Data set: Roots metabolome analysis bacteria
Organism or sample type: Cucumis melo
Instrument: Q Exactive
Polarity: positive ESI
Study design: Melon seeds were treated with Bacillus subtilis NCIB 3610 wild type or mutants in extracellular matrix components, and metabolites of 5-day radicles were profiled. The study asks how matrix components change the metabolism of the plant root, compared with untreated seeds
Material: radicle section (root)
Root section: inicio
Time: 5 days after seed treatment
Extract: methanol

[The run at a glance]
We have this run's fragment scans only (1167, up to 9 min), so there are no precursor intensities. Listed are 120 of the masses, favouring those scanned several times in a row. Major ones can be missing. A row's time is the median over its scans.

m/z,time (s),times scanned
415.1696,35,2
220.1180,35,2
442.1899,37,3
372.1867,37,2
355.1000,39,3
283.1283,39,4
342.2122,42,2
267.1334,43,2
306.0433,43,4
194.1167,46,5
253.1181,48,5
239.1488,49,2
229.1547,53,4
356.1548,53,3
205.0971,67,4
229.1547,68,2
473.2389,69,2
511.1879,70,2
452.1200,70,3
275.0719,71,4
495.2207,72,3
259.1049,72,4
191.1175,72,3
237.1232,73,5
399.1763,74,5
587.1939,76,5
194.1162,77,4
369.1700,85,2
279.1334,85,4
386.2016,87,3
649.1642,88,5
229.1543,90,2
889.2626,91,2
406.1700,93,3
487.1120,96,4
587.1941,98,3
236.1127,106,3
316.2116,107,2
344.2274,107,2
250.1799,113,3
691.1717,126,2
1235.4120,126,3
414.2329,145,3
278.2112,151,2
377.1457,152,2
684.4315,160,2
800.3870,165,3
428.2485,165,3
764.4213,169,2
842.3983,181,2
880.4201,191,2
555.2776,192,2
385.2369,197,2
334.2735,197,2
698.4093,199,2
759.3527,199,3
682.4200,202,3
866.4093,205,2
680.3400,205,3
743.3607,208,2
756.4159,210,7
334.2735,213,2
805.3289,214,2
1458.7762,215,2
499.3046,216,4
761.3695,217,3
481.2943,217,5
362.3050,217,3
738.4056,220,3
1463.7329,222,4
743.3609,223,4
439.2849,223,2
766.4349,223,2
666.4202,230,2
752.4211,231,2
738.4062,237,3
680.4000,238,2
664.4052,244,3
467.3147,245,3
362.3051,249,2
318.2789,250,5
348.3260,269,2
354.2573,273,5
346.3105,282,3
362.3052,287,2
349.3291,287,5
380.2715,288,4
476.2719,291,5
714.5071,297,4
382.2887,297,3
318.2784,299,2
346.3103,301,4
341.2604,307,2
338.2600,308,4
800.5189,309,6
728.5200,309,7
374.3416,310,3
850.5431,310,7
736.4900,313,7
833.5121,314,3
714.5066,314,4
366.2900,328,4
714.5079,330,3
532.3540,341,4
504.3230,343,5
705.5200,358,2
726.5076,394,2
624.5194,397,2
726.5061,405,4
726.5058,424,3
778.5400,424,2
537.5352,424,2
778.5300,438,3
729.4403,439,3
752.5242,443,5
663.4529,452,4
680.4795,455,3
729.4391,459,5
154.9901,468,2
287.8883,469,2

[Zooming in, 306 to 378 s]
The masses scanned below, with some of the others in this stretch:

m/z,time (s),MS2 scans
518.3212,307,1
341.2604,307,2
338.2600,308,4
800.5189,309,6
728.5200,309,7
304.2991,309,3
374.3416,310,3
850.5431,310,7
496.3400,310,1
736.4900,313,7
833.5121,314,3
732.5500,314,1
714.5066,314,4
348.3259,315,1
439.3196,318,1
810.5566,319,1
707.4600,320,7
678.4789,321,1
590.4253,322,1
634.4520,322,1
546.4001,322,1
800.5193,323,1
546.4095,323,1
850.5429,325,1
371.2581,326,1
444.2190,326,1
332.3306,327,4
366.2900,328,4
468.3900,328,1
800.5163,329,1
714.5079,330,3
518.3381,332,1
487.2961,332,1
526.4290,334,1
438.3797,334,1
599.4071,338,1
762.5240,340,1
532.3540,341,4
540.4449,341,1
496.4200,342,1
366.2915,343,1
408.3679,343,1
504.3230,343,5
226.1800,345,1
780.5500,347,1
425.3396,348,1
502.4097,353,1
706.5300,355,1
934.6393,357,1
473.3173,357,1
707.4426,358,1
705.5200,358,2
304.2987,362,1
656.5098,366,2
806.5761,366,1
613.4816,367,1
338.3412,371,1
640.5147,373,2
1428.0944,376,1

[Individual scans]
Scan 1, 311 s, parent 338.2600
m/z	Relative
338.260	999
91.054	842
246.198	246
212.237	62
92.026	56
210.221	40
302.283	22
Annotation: The ion is C21H37ClN+. Confidence 1.00. Class: Benzene and substituted derivatives.
Peak formulas, by exact mass: 91.054 = C7H7+; 92.026 = C3H7ClN+; 210.221 = C14H28N+; 212.237 = C14H30N+; 246.198 = C14H29ClN+ (C7H8 lost); 338.260 = C21H37ClN+ (precursor)

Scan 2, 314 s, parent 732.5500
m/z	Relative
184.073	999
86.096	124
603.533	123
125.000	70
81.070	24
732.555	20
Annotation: Fragments are those of a phosphatidylcholine. Mass fits PC 32:1, C40H78NO8P, as [M+H]+.
Peak formulas, by exact mass: 86.096 = C5H12N+; 125.000 = C2H6O4P+; 184.073 = C5H15NO4P+; 603.533 = C39H71O4+; 732.555 = C40H79NO8P+ (precursor)

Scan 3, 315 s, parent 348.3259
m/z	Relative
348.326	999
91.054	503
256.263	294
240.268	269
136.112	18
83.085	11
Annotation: The ion is C23H42NO+. Confidence 1.00.
Peak formulas, by exact mass: 91.054 = C7H7+; 240.268 = C16H34N+; 256.263 = C16H34NO+ (C7H8 lost); 348.326 = C23H42NO+ (precursor)

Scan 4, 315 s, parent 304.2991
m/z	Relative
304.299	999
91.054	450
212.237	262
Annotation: The ion is C21H38N+. Confidence 1.00.
Peak formulas, by exact mass: 91.054 = C7H7+; 212.237 = C14H30N+ (C7H8 lost); 304.299 = C21H38N+ (precursor)

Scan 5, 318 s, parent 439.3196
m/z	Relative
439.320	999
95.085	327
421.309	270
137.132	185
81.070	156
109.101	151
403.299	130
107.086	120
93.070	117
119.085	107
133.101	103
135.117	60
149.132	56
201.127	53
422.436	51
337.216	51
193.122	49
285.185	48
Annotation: The ion is C29H43O3+. Confidence 1.00.
Peak formulas, by exact mass: 81.070 = C6H9+; 93.070 = C7H9+; 95.085 = C7H11+; 107.086 = C8H11+; 109.101 = C8H13+; 119.085 = C9H11+; 133.101 = C10H13+; 135.117 = C10H15+; 137.132 = C10H17+; 149.132 = C11H17+; 193.122 = C12H17O2+; 201.127 = C14H17O+; 285.185 = C19H25O2+; 337.216 = C23H29O2+; 403.299 = C29H39O+ (2 H2O lost); 421.309 = C29H41O2+ (H2O lost); 439.320 = C29H43O3+ (precursor)

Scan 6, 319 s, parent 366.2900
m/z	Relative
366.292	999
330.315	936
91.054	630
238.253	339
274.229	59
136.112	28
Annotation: Ion C23H41ClN+, likely [M+H]+ of C23H40ClN; structure open. Confidence 0.95.
Peak formulas, by exact mass: 91.054 = C7H7+; 238.253 = C16H32N+; 274.229 = C16H33ClN+ (C7H8 lost); 330.315 = C23H40N+ (HCl lost); 366.292 = C23H41ClN+ (precursor)

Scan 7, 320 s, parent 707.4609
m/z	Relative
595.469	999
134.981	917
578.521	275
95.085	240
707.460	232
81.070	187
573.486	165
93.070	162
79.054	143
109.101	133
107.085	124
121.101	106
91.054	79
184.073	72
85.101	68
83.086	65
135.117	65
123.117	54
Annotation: Ion C38H69NaO8P+, likely [M+Na]+ of C38H69O8P; structure open. Confidence 0.92.
Peak formulas, by exact mass: 79.054 = C6H7+; 81.070 = C6H9+; 83.086 = C6H11+; 85.101 = C6H13+; 91.054 = C7H7+; 93.070 = C7H9+; 95.085 = C7H11+; 107.085 = C8H11+; 109.101 = C8H13+; 121.101 = C9H13+; 123.117 = C9H15+; 134.981 = CH5NaO4P+; 135.117 = C10H15+; 707.460 = C38H69NaO8P+ (precursor)

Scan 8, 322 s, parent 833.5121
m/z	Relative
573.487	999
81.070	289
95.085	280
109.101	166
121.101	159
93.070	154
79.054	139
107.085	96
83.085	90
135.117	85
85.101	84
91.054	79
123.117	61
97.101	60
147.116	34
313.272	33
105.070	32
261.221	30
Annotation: Tentatively the lipid PI 34:3 (C43H77O13P, [M+H]+). Confidence 0.53.
Peak formulas, by exact mass: 79.054 = C6H7+; 81.070 = C6H9+; 83.085 = C6H11+; 85.101 = C6H13+; 91.054 = C7H7+; 93.070 = C7H9+; 95.085 = C7H11+; 97.101 = C7H13+; 107.085 = C8H11+; 109.101 = C8H13+; 121.101 = C9H13+; 123.117 = C9H15+; 135.117 = C10H15+; 573.487 = C37H65O4+

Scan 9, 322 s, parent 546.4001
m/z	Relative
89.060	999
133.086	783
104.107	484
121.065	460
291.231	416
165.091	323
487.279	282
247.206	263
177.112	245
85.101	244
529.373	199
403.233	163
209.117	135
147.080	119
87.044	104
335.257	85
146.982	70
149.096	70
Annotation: The ion is C29H56NO8+. Confidence 1.00.
Peak formulas, by exact mass: 85.101 = C6H13+; 87.044 = C4H7O2+; 121.065 = C8H9O+; 147.080 = C10H11O+; 149.096 = C10H13O+; 165.091 = C10H13O2+; 209.117 = C12H17O3+; 247.206 = C17H27O+; 291.231 = C19H31O2+; 403.233 = C20H35O8+; 529.373 = C29H53O8+ (NH3 lost)

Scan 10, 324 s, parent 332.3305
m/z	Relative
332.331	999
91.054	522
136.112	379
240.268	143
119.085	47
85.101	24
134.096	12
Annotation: The ion is C23H42N+. Confidence 1.00. Class: Benzene and substituted derivatives.
Peak formulas, by exact mass: 85.101 = C6H13+; 91.054 = C7H7+; 119.085 = C9H11+; 136.112 = C9H14N+; 240.268 = C16H34N+ (C7H8 lost); 332.331 = C23H42N+ (precursor)

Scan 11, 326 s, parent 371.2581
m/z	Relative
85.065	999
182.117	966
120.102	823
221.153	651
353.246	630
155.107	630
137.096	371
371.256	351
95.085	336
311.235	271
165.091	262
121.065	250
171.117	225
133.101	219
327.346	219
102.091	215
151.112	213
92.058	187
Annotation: Tentative composition C24H35O3+. Confidence 0.79.
Peak formulas, by exact mass: 85.065 = C5H9O+; 95.085 = C7H11+; 121.065 = C8H9O+; 133.101 = C10H13+; 137.096 = C9H13O+; 151.112 = C10H15O+; 155.107 = C9H15O2+; 165.091 = C10H13O2+; 171.117 = C13H15+; 221.153 = C14H21O2+; 353.246 = C24H33O2+ (H2O lost); 371.256 = C24H35O3+ (precursor)

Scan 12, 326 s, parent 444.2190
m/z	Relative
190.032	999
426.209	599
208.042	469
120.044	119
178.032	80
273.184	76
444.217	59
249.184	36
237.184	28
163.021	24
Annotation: Ion C25H34NO4S+, likely [M+H]+ of C25H33NO4S; structure open. Confidence 0.97.
Peak formulas, by exact mass: 120.044 = C7H6NO+; 178.032 = C9H8NOS+; 190.032 = C10H8NOS+; 208.042 = C10H10NO2S+; 273.184 = C18H25O2+; 426.209 = C25H32NO3S+ (H2O lost); 444.217 = C25H34NO4S+ (precursor)

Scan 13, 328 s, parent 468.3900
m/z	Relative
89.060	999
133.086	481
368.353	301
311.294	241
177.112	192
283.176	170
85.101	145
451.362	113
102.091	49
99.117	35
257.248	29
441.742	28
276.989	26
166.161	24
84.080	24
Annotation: The ion is C24H54NO7+. Confidence 0.98.
Peak formulas, by exact mass: 85.101 = C6H13+; 283.176 = C12H27O7+; 368.353 = C23H46NO2+; 451.362 = C24H51O7+ (NH3 lost)

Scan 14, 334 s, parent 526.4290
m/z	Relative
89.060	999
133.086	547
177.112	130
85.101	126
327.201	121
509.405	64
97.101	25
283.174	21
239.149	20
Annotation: Ion C27H60NO8+, likely [M+NH4]+ of C27H56O8; structure open. Confidence 0.97. Class: Organooxygen compounds.
Peak formulas, by exact mass: 85.101 = C6H13+; 327.201 = C14H31O8+; 509.405 = C27H57O8+ (NH3 lost)
Possible structures for C27H56O8 [M+NH4]+ (probability): CCCCCCCCCCCCCOCCOCCOCCOCCOCCOCCOCCO 0.19; CCCCCCCCCCCC(C)OCCOCCOCCOCCOCCOCCOCCO (in silico) 0.10; not listed 0.71

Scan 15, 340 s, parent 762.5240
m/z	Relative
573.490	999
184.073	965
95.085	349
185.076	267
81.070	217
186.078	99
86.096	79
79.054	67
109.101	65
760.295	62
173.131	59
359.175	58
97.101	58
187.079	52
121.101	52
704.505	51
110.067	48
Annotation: Tentative composition C40H77NO10P+. A better scan would help confirm this. Confidence 0.74.
Peak formulas, by exact mass: 79.054 = C6H7+; 81.070 = C6H9+; 95.085 = C7H11+; 97.101 = C7H13+; 109.101 = C8H13+; 121.101 = C9H13+; 184.073 = C5H15NO4P+; 359.175 = C21H28O3P+; 573.490 = C37H65O4+

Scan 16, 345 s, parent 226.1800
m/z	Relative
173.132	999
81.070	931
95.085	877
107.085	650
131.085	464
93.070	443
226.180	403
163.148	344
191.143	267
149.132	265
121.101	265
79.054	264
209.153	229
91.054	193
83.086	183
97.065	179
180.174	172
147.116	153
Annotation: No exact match. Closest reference: Brassylic acid, O=C(O)CCCCCCCCCCCC(=O)O ([M+H-H2O]+ 227.1642), shifted by -0.9840 (+HN -O). Ion formula C13H24NO2+. Probably O replaced by NH (such as acid to amide); the site is not known. The formula is firmer than the structure.
Peak formulas, by exact mass: 79.054 = C6H7+; 81.070 = C6H9+; 83.086 = C6H11+; 91.054 = C7H7+; 93.070 = C7H9+; 95.085 = C7H11+; 97.065 = C6H9O+; 107.085 = C8H11+; 121.101 = C9H13+; 131.085 = C10H11+; 147.116 = C11H15+; 149.132 = C11H17+ (C2H7NO2 lost); 163.148 = C12H19+ (CH5NO2 lost); 173.132 = C13H17+ (2 H2O + NH3 lost); 180.174 = C12H22N+ (CH2O2 lost); 191.143 = C13H19O+ (H2O + NH3 lost); 209.153 = C13H21O2+ (NH3 lost); 226.180 = C13H24NO2+ (precursor)

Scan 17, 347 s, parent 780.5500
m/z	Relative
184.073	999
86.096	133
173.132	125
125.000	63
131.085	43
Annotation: Fragments are those of a phosphatidylcholine. Mass fits PC 36:5, C44H78NO8P, as [M+H]+.
Peak formulas, by exact mass: 86.096 = C5H12N+; 125.000 = C2H6O4P+; 131.085 = C10H11+; 173.132 = C13H17+; 184.073 = C5H15NO4P+

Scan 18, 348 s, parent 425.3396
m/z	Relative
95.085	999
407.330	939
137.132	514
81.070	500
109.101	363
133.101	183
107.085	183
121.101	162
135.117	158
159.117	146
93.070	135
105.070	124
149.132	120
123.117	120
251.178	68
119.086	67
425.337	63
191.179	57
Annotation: The ion is C29H45O2+. Confidence 0.97. Class: Steroids and steroid derivatives.
Peak formulas, by exact mass: 81.070 = C6H9+; 93.070 = C7H9+; 95.085 = C7H11+; 105.070 = C8H9+; 107.085 = C8H11+; 109.101 = C8H13+; 119.086 = C9H11+; 121.101 = C9H13+; 123.117 = C9H15+; 133.101 = C10H13+; 135.117 = C10H15+; 137.132 = C10H17+; 149.132 = C11H17+; 159.117 = C12H15+; 191.179 = C14H23+; 251.178 = C19H23+; 407.330 = C29H43O+ (H2O lost); 425.337 = C29H45O2+ (precursor)

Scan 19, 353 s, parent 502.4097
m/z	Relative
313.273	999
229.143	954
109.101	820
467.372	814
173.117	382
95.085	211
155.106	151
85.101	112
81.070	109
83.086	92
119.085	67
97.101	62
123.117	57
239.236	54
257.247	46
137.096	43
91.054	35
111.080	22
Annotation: Tentative composition C28H56NO6+.
Peak formulas, by exact mass: 81.070 = C6H9+; 83.086 = C6H11+; 85.101 = C6H13+; 95.085 = C7H11+; 97.101 = C7H13+; 109.101 = C8H13+; 119.085 = C9H11+; 123.117 = C9H15+; 137.096 = C9H13O+; 155.106 = C9H15O2+; 173.117 = C9H17O3+; 229.143 = C12H21O4+; 239.236 = C16H31O+; 257.247 = C16H33O2+; 313.273 = C19H37O3+; 467.372 = C28H51O5+ (H2O + NH3 lost)

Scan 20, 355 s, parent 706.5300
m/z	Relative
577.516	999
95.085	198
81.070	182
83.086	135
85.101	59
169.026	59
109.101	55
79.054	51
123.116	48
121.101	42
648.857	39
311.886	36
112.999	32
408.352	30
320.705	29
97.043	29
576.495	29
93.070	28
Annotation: Formula candidates: C38H78NO6P2+ 0.51. If C38H78NO6P2+: fragment formulas: 123.116 C9H15+, 121.101 C9H13+, 109.101 C8H13+, 95.085 C7H11+, 85.101 C6H13+, 83.086 C6H11+, 81.070 C6H9+, 79.054 C6H7+. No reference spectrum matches.

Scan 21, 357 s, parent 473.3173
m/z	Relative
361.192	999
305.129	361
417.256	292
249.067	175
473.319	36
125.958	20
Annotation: Ion C29H46O3P+, likely [M+H]+ of C29H45O3P; structure open. Confidence 0.92. Class: Benzene and substituted derivatives.
Peak formulas, by exact mass: 249.067 = C13H14O3P+; 305.129 = C17H22O3P+; 361.192 = C21H30O3P+; 417.256 = C25H38O3P+ (C4H8 lost); 473.319 = C29H46O3P+ (precursor)
Possible structures for C29H45O3P [M+H]+ (probability): CC(C)(C)c1ccc(OP(C)(=O)Oc2ccc(C(C)(C)C)cc2C(C)(C)C)c(C(C)(C)C)c1 0.25; bis(2,4-ditert-butylphenyl) methyl phosphite, COP(Oc1ccc(C(C)(C)C)cc1C(C)(C)C)Oc1ccc(C(C)(C)C)cc1C(C)(C)C 0.14; Cc1cc(C(C)(C)C)c(OP(O)Oc2ccc(C(C)(C)C)cc2C(C)(C)C)c(C(C)(C)C)c1 0.11; not listed 0.50

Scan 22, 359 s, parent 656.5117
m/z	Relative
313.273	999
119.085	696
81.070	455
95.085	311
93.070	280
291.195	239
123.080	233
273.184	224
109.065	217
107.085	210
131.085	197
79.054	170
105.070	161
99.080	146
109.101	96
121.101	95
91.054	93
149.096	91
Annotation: Ion C37H70NO8+, likely [M+NH4]+ of C37H66O8; structure open. Confidence 0.97.
Peak formulas, by exact mass: 79.054 = C6H7+; 81.070 = C6H9+; 91.054 = C7H7+; 93.070 = C7H9+; 95.085 = C7H11+; 99.080 = C6H11O+; 105.070 = C8H9+; 107.085 = C8H11+; 109.065 = C7H9O+; 109.101 = C8H13+; 119.085 = C9H11+; 121.101 = C9H13+; 123.080 = C8H11O+; 131.085 = C10H11+; 149.096 = C10H13O+; 273.184 = C18H25O2+; 291.195 = C18H27O3+; 313.273 = C19H37O3+
Possible structures for C37H66O8 [M+NH4]+ (probability): CCCCCCCCCCCCCCCC(=O)OCC(O)COC(=O)CC=CCC1C(O)CC(O)C1C=CC(O)CCCCC 0.10; CCCCCC(O)C=CC1C(O)CC(O)C1CC=CCC(=O)OCC(O)COC(=O)CCCCCCCCCCCCC(C)C 0.07; Bullatalicin, CCCCCCCCCCC(O)C1CCC(C(O)CCC(O)C2CCC(CCCCCCCC(O)CC3=CC(C)OC3=O)O2)O1 0.05; not listed 0.78

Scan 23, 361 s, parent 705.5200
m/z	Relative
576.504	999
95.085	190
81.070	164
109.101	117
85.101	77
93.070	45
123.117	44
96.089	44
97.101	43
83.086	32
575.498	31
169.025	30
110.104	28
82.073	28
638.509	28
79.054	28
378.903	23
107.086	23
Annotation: By mass alone: 109.101 C8H13+, 95.085 C7H11+, 85.101 C6H13+, 81.070 C6H9+. Formula: undetermined. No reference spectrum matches.

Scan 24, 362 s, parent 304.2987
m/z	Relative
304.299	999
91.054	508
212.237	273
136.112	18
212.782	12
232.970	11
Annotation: Ion C21H38N+, likely [M]+ of C21H38N; structure open. Confidence 0.87.
Peak formulas, by exact mass: 91.054 = C7H7+; 212.237 = C14H30N+ (C7H8 lost); 304.299 = C21H38N+ (precursor)

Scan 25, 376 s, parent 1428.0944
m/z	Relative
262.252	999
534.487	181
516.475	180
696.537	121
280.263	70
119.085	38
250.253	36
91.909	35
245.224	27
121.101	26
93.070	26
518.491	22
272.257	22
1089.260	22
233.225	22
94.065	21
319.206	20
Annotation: Tentatively the lipid HexCer 34:2;O3 (C40H75NO9, [2M+H]+). Another ion of the same compound would help confirm this. Confidence 0.58.
Peak formulas, by exact mass: 262.252 = C18H32N+; 280.263 = C18H34NO+

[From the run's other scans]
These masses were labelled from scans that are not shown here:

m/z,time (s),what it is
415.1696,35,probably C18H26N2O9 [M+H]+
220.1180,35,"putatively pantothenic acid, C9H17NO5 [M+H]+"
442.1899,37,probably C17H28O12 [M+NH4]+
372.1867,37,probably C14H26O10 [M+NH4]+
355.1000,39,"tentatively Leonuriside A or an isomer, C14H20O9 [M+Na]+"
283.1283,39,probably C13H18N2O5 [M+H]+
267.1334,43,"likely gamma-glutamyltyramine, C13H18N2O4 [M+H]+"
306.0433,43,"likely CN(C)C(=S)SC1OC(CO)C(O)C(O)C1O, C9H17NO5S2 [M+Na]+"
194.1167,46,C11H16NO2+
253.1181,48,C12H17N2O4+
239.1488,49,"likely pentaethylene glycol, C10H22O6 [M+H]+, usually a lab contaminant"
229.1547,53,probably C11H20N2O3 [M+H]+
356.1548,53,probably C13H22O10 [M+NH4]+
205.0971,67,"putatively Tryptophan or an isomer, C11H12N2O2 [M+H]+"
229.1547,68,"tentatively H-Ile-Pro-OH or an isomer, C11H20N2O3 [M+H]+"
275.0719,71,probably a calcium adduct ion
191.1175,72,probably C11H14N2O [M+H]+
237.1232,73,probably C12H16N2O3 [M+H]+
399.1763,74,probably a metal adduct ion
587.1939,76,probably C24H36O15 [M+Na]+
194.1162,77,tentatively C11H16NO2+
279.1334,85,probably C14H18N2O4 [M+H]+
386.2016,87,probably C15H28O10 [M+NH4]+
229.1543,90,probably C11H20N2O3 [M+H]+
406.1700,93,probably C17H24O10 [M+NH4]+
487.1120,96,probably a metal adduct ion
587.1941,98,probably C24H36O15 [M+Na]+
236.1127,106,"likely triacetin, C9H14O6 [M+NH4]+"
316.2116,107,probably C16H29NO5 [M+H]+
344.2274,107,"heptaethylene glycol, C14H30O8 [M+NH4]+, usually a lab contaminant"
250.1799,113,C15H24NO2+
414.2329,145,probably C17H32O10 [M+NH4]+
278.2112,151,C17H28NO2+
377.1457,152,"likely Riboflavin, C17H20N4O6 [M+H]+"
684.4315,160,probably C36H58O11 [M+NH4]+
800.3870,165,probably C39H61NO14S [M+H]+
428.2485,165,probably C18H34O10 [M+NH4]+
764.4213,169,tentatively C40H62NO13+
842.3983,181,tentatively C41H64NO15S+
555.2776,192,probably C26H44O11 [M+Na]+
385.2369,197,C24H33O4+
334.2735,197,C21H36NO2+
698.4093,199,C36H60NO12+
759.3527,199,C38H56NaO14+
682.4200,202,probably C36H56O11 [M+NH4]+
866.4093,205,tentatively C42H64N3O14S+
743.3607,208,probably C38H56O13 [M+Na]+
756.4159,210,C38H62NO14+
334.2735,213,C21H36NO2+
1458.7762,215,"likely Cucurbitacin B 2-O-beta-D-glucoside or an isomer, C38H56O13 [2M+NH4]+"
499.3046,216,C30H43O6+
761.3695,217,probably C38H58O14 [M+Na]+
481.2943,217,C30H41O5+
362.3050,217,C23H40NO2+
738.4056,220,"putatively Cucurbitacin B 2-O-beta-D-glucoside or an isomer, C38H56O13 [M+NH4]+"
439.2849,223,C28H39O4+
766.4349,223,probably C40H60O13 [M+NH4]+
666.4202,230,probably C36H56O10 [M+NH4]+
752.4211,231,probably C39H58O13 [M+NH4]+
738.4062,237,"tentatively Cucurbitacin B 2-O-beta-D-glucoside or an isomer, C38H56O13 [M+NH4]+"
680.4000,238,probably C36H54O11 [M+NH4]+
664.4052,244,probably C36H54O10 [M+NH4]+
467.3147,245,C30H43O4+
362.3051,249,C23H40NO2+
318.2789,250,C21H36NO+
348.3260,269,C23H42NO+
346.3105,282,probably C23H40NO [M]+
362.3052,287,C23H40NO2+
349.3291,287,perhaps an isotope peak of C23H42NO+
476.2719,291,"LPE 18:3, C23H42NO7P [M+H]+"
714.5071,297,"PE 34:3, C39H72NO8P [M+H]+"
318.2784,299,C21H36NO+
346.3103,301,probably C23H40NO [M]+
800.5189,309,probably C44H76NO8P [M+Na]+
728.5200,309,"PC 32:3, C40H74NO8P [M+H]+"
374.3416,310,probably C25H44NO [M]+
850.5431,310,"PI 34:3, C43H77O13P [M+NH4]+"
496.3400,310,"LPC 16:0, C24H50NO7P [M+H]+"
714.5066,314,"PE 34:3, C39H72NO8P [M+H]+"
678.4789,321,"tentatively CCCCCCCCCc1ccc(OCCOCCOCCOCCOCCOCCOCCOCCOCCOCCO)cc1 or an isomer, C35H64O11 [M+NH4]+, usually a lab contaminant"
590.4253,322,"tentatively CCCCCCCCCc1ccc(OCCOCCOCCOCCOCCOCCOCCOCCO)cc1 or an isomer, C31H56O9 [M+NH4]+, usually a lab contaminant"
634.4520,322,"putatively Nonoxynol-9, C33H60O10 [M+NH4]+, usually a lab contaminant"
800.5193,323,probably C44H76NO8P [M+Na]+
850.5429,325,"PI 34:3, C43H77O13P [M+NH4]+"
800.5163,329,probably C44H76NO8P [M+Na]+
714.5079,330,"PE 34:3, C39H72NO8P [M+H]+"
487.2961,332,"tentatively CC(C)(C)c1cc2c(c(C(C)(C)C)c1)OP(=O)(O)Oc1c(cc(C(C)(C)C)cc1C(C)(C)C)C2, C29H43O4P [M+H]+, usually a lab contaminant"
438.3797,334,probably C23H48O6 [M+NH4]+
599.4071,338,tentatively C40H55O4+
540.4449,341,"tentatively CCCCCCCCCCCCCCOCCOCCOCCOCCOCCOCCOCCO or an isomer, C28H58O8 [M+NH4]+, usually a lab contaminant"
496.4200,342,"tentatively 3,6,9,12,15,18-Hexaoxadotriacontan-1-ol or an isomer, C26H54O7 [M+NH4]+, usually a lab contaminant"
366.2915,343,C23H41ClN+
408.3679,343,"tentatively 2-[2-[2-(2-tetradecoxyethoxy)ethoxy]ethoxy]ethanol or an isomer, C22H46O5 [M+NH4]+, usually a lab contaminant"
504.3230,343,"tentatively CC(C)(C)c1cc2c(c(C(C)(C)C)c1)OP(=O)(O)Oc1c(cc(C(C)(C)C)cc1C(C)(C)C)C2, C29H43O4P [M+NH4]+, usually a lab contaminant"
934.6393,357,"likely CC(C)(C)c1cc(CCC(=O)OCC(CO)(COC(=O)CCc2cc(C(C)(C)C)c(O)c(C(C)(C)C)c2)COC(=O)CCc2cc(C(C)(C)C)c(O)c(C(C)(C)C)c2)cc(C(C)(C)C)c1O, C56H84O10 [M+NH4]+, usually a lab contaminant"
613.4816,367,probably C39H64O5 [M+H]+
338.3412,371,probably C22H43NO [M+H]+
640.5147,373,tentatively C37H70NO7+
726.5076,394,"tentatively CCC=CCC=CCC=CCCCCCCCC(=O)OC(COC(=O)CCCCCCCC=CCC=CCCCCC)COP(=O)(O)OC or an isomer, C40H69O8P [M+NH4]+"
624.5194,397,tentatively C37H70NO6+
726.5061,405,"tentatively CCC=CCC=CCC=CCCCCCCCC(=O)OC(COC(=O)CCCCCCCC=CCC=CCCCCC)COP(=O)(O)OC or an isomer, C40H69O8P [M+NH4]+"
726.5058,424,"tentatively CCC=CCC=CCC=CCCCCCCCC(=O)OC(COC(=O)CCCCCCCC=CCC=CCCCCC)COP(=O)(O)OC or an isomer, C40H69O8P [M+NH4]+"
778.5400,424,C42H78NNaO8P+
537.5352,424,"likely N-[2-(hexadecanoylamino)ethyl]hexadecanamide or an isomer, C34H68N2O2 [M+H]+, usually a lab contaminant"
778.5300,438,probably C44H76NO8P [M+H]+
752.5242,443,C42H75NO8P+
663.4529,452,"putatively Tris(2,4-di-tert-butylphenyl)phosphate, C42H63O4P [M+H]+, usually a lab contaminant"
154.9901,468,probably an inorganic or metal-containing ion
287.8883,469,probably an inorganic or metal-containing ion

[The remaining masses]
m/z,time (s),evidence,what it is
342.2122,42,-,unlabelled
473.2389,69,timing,probably [2M+H]+ of the molecule that gives 237.1232 (C12H16N2O3)
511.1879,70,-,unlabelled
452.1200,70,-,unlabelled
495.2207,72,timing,probably [2M+Na]+ of the molecule that gives 237.1232 (C12H16N2O3)
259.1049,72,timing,probably [M+Na]+ of the molecule that gives 237.1232 (C12H16N2O3)
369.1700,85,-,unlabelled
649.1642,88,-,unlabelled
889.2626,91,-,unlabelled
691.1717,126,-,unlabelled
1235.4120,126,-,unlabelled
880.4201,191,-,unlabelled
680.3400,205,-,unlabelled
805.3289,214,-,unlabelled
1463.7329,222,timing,probably [2M+Na]+ of the molecule that gives 738.4056 (putatively Cucurbitacin B 2-O-beta-D-glucoside or an isomer)
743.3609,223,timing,probably [M+Na]+ of the molecule that gives 738.4056 (putatively Cucurbitacin B 2-O-beta-D-glucoside or an isomer)
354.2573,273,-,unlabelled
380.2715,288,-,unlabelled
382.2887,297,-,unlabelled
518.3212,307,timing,probably [M+Na]+ of the molecule that gives 496.3400 (LPC 16:0)
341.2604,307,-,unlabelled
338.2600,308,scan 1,C21H37ClN+
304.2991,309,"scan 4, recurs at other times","C21H38N+ (perhaps background, or a peak's tail)"
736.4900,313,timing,probably [M+Na]+ of the molecule that gives 714.5066 (PE 34:3)
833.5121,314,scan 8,"tentatively PI 34:3, C43H77O13P [M+H]+"
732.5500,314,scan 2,"PC 32:1, C40H78NO8P [M+H]+"
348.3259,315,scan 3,C23H42NO+
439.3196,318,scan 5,C29H43O3+
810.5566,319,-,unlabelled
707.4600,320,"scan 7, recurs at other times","probably C38H69O8P [M+Na]+ (perhaps background, or a peak's tail)"
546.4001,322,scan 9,"C29H56NO8+, in a PEG-type series, so probably a contaminant"
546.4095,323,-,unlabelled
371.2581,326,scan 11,tentatively C24H35O3+
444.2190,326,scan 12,probably C25H33NO4S [M+H]+
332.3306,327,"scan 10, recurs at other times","C23H42N+ (perhaps background, or a peak's tail)"
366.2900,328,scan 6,probably C23H40ClN [M+H]+
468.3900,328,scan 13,C24H54NO7+
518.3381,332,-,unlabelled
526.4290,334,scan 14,probably C27H56O8 [M+NH4]+
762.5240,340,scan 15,tentatively C40H77NO10P+
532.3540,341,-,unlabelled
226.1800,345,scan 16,C13H24NO2+
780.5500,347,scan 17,"PC 36:5, C44H78NO8P [M+H]+"
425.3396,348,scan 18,C29H45O2+
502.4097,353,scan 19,tentatively C28H56NO6+
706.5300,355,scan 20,unlabelled
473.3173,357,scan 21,probably C29H45O3P [M+H]+
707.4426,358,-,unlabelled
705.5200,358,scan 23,unlabelled
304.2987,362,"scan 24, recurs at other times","probably C21H38N [M]+ (perhaps background, or a peak's tail)"
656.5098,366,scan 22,probably C37H66O8 [M+NH4]+
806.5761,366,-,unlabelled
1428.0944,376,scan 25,"tentatively HexCer 34:2;O3, C40H75NO9 [2M+H]+"
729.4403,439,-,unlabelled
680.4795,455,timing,"probably [M+NH4]+ of the molecule that gives 663.4529 (putatively Tris(2,4-di-tert-butylphenyl)phosphate), usually a lab contaminant"
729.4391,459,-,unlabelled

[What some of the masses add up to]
- At 73 s, 4 masses probably come from one molecule, C12H16N2O3: 237.1232 [M+H]+, 259.1049 [M+Na]+, 473.2389 [2M+H]+ and 495.2207 [2M+Na]+.
- At 220 s, 3 masses probably come from one molecule, putatively Cucurbitacin B 2-O-beta-D-glucoside or an isomer (C38H56O13): 738.4056 [M+NH4]+, 743.3609 [M+Na]+ and 1463.7329 [2M+Na]+.
- At 310 s, 2 masses probably come from one molecule, LPC 16:0 (C24H50NO7P): 496.3400 [M+H]+ and 518.3212 [M+Na]+.
- At 314 s, 2 masses probably come from one molecule, PE 34:3 (C39H72NO8P): 714.5066 [M+H]+ and 736.4900 [M+Na]+.
- At 452 s, 2 masses probably come from one molecule, putatively Tris(2,4-di-tert-butylphenyl)phosphate (C42H63O4P), usually a lab contaminant: 663.4529 [M+H]+ and 680.4795 [M+NH4]+.